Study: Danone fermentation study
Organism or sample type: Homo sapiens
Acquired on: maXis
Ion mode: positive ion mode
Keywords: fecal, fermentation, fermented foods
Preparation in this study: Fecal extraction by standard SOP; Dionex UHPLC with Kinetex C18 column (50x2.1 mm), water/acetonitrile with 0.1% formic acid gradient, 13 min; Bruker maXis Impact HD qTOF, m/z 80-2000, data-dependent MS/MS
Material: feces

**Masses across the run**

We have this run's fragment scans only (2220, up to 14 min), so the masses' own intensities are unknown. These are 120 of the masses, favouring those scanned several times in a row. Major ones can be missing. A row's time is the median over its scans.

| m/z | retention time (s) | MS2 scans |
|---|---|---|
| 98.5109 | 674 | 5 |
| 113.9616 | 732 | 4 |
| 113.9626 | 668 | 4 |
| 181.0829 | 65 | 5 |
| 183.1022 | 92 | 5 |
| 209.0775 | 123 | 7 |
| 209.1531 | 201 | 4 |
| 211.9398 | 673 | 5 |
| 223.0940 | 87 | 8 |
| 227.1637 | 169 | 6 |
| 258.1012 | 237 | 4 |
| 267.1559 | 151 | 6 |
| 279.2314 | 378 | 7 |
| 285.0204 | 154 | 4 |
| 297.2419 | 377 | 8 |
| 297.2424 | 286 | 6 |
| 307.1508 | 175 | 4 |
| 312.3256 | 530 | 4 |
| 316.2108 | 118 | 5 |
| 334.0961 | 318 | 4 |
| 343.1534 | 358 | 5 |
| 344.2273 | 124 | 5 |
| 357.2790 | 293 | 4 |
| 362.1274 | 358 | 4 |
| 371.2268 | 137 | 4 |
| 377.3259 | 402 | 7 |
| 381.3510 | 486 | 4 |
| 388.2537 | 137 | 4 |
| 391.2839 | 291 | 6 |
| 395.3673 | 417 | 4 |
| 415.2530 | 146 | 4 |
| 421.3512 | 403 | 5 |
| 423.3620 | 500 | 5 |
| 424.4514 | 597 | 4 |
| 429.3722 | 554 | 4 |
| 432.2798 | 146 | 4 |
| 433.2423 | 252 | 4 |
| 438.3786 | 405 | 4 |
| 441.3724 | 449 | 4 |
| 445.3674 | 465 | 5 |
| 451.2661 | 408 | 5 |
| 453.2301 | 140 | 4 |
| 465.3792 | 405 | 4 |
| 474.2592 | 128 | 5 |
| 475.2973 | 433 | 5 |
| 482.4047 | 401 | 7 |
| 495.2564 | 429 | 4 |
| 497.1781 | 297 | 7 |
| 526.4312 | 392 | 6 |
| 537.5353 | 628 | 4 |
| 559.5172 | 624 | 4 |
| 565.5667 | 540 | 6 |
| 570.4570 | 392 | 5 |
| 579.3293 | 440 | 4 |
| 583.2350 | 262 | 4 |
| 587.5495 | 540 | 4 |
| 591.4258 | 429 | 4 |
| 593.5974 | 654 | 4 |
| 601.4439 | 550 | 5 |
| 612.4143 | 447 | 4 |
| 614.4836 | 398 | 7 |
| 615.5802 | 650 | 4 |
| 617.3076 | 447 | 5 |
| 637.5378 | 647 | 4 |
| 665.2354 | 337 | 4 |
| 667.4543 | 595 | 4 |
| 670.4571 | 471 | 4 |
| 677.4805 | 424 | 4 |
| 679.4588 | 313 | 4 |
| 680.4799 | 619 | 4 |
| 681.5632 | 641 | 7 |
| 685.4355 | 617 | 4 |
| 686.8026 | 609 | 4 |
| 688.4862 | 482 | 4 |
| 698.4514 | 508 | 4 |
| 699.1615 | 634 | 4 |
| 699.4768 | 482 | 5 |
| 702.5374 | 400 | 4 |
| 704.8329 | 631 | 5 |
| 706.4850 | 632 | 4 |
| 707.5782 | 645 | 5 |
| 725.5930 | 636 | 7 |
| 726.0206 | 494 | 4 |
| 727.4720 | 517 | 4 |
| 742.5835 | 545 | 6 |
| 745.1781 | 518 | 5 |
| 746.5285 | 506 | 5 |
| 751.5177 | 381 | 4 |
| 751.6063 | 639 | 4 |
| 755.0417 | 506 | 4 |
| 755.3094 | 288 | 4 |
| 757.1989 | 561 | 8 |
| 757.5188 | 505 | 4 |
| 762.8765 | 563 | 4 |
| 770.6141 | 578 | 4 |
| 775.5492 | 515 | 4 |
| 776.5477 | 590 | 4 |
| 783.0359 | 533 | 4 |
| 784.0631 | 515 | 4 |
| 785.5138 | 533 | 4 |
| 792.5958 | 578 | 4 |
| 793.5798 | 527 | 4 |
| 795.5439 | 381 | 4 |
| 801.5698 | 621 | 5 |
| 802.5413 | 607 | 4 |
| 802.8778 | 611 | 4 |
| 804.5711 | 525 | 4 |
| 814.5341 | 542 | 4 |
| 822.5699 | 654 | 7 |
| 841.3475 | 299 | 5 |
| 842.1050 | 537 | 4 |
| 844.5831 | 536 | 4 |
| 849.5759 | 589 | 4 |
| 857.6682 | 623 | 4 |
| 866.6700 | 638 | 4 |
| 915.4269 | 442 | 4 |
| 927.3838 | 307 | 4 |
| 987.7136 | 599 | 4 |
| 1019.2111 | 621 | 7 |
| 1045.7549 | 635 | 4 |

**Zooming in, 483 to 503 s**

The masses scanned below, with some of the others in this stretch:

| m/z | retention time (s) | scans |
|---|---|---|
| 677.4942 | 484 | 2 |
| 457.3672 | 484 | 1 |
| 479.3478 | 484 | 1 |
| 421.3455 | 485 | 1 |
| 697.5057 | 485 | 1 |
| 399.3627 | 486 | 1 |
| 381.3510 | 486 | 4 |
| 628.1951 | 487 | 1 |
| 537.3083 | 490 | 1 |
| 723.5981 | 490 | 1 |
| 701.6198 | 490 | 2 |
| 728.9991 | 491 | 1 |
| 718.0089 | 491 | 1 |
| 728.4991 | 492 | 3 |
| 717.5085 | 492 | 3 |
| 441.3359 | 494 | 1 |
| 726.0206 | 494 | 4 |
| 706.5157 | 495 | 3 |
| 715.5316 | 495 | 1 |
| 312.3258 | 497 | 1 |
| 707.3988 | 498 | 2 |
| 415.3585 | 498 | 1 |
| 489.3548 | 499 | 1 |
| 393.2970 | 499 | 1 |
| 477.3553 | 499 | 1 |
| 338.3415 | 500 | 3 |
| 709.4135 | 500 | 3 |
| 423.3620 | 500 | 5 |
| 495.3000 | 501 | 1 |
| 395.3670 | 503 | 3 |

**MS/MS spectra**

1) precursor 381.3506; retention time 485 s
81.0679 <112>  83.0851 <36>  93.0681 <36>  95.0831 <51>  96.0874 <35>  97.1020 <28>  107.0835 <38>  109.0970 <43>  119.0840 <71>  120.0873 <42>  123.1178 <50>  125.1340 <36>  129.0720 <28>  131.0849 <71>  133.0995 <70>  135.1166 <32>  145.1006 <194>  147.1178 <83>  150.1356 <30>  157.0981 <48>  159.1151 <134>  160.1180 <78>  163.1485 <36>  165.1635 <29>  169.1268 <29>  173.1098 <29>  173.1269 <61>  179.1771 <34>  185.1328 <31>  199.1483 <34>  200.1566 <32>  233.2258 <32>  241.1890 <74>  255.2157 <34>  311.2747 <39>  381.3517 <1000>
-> Tentative composition C28H45+. This scan alone may not settle the call.

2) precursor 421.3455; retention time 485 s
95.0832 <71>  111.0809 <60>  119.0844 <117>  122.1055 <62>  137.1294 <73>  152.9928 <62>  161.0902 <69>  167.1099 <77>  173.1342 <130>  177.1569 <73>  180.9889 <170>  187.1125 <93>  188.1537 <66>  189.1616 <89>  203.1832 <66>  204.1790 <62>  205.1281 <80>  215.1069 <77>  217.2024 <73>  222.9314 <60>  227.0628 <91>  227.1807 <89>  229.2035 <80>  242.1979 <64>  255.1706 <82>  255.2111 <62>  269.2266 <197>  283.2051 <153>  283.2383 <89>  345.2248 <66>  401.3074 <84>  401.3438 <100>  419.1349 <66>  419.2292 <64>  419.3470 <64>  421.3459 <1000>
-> Tentative composition C30H45O+. This scan alone may not settle the call.

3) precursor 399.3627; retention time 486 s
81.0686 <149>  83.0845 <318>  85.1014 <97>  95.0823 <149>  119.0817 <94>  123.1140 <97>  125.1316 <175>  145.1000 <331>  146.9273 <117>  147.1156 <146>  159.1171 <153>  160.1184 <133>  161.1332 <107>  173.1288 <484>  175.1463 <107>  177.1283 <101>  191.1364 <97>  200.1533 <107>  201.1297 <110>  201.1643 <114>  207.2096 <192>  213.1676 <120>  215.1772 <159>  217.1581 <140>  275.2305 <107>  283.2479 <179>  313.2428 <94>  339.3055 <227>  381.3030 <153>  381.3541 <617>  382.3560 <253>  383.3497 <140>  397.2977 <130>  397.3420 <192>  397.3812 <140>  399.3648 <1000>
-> Small ions: 147.1156 C11H15+, 145.1000 C11H13+, 125.1316 C9H17+, 85.1014 C6H13+, 83.0845 C6H11+, 81.0686 C6H9+. No formula scored well. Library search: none.

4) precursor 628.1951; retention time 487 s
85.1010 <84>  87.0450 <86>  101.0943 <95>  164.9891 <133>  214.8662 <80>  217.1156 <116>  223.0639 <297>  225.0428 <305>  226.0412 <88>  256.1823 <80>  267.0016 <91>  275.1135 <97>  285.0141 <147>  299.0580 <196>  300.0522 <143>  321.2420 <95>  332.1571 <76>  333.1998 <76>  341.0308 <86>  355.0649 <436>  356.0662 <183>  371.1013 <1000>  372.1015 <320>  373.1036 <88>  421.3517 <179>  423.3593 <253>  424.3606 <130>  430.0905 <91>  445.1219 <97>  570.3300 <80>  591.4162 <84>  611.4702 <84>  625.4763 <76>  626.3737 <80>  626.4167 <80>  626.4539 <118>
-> Likely siloxane background ion. This scan alone may not settle the call. Confidence 0.93.

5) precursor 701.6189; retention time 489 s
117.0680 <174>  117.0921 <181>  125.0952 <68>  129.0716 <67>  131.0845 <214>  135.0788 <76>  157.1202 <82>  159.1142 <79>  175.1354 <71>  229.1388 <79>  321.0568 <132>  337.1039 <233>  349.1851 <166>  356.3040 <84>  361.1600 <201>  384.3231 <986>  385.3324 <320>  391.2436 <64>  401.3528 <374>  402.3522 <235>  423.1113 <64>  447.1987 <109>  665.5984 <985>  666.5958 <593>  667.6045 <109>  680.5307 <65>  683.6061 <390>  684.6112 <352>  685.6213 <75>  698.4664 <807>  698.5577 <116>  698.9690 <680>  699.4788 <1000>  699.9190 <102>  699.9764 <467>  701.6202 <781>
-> Precursor loses H2O to 683.6061. Small ions: 131.0845 C10H11+. No formula scored well. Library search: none.

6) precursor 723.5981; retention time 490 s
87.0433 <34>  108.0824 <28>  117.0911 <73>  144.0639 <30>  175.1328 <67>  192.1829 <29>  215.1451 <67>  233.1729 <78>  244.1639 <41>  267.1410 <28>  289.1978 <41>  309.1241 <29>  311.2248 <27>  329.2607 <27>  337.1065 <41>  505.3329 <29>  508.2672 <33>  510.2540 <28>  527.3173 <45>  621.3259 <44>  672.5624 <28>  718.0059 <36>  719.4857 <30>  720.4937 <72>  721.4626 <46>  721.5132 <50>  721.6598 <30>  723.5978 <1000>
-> Tentative composition C44H80N2NaO4+. This ion alone may not settle the call.

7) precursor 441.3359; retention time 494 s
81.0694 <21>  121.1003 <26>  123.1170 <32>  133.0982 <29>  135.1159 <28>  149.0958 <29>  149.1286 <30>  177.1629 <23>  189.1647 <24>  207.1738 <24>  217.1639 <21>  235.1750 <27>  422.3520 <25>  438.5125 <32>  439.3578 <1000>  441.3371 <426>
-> Tentative composition C29H45O3+. This scan alone may not settle the call. Much of the strong signal is not assigned to this ion.

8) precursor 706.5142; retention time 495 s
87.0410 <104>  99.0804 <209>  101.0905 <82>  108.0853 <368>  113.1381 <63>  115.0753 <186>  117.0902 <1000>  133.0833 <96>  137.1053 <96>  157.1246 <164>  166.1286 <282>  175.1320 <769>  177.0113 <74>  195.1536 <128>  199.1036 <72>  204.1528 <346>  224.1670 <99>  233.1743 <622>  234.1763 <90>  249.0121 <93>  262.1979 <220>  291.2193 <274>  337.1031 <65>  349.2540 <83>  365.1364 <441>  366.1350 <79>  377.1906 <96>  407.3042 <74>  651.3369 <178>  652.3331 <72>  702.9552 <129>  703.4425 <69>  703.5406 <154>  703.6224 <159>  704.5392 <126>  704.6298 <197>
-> Small ions: 115.0753 C6H11O2+, 99.0804 C6H11O+. No formula scored well. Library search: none.

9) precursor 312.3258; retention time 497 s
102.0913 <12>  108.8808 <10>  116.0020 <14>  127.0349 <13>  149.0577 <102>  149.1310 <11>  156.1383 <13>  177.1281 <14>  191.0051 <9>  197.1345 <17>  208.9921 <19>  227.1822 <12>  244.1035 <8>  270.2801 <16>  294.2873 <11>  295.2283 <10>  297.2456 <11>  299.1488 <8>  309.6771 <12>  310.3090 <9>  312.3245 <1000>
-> Tentative composition C20H42NO+. This scan alone may not settle the call.

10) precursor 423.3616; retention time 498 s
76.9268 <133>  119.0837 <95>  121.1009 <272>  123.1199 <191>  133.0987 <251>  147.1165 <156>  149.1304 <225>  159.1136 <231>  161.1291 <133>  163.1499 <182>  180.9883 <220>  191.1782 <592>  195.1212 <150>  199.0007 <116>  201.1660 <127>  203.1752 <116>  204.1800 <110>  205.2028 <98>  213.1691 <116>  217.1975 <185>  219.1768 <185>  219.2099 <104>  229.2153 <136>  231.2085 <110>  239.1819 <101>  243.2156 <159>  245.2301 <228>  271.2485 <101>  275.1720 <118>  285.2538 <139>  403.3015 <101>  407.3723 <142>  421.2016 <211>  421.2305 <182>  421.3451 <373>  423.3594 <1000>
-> Tentative composition C30H47O+. Much of the strong signal is not assigned to this ion.

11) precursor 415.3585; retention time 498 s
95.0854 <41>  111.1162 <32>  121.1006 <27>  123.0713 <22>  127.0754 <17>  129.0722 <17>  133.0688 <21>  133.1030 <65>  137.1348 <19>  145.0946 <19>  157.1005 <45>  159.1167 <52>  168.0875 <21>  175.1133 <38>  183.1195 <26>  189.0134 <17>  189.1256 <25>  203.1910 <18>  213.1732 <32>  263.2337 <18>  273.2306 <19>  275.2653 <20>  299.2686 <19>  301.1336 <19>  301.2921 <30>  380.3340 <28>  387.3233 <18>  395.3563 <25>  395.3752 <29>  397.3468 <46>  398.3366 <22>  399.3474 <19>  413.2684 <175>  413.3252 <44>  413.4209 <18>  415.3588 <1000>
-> Precursor loses H2O to 397.3468. Small ions: 159.1167 C12H15+, 157.1005 C12H13+, 127.0754 C7H11O2+, 121.1006 C9H13+, 111.1162 C8H15+, 95.0854 C7H11+. No formula scored well. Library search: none.

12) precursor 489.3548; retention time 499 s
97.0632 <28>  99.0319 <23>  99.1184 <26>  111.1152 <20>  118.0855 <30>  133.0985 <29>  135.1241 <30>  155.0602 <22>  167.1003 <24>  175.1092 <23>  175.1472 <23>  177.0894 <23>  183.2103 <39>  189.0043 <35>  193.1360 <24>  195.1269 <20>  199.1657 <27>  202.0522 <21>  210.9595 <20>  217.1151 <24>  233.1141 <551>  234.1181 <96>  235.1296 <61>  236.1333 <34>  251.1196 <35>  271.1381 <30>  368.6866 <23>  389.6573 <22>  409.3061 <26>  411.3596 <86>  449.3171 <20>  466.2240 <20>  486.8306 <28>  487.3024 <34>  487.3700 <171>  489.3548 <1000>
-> Tentative composition C30H49O5+. This scan alone may not settle the call.

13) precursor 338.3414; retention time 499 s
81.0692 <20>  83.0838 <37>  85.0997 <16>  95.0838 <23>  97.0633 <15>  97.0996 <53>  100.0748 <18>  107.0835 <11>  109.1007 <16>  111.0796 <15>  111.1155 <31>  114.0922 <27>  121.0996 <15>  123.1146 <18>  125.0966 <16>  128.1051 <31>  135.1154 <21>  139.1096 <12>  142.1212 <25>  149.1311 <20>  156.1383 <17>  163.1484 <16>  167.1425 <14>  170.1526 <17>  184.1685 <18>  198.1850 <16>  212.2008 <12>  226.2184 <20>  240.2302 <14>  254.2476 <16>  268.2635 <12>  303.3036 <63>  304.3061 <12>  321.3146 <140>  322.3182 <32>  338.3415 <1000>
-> Tentatively the lipid FA 22:1 amide (C22H43NO, [M+H]+). Confidence 0.51.
Peaks: 338.3415 precursor; 321.3146 C22H41O+ loss of NH3; 303.3036 C22H39+ loss of H2O + NH3; 268.2635 C17H34NO+ loss of C5H10; 254.2476 C16H32NO+ loss of C6H12; 240.2302 C15H30NO+ loss of C7H14; 212.2008 C13H26NO+; 198.1850 C12H24NO+; 184.1685 C11H22NO+; 170.1526 C10H20NO+; 167.1425 C11H19O+; 156.1383 C9H18NO+; 149.1311 C11H17+; 142.1212 C8H16NO+; 135.1154 C10H15+; 121.0996 C9H13+; 111.1155 C8H15+; 111.0796 C7H11O+; 109.1007 C8H13+; 100.0748 C5H10NO+; 97.0633 C6H9O+; 81.0692 C6H9+

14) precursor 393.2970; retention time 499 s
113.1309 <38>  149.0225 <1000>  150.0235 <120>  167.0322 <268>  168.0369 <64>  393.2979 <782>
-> C22H42NaO4+; most likely C22H42O4 as [M+Na]+. No structure assigned.

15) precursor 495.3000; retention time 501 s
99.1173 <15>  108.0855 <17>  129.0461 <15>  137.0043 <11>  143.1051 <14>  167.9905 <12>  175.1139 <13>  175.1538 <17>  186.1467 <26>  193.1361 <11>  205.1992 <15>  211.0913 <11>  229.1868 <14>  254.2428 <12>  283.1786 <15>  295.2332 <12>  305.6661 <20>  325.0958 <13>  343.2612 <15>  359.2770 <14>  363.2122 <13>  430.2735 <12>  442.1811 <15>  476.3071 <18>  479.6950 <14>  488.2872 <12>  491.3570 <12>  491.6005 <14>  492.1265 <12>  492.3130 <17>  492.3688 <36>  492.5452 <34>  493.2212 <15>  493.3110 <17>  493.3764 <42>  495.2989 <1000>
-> Ion formula C29H45NaO3P+; adduct and structure open. This ion alone may not settle the call.

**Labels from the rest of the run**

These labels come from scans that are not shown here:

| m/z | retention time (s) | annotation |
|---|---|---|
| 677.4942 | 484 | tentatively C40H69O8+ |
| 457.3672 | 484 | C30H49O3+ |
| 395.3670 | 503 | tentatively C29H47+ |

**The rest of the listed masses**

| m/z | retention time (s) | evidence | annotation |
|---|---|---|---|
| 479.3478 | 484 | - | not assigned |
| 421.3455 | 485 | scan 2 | tentatively C30H45O+ |
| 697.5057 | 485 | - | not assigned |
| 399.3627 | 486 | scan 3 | not assigned |
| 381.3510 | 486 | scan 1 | tentatively C28H45+ |
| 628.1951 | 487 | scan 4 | probably a siloxane background ion |
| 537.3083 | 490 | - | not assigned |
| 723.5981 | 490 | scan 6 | tentatively C44H80N2NaO4+ |
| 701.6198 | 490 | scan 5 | not assigned |
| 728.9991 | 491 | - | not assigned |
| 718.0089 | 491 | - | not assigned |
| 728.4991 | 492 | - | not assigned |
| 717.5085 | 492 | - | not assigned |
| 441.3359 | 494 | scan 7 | tentatively C29H45O3+ (the spectrum may be mixed) |
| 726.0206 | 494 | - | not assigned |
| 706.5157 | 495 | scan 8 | not assigned |
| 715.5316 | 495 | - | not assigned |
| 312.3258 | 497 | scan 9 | tentatively C20H42NO+ |
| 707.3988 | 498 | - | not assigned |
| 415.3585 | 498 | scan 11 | not assigned |
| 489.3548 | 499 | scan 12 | tentatively C30H49O5+ |
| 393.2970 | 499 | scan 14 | probably C22H42O4 [M+Na]+ |
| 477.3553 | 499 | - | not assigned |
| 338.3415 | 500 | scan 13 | tentatively FA 22:1 amide, C22H43NO [M+H]+, usually a lab contaminant |
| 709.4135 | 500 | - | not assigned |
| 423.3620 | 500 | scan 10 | tentatively C30H47O+ (the spectrum may be mixed) |
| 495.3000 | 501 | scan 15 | probably C29H45NaO3P+ |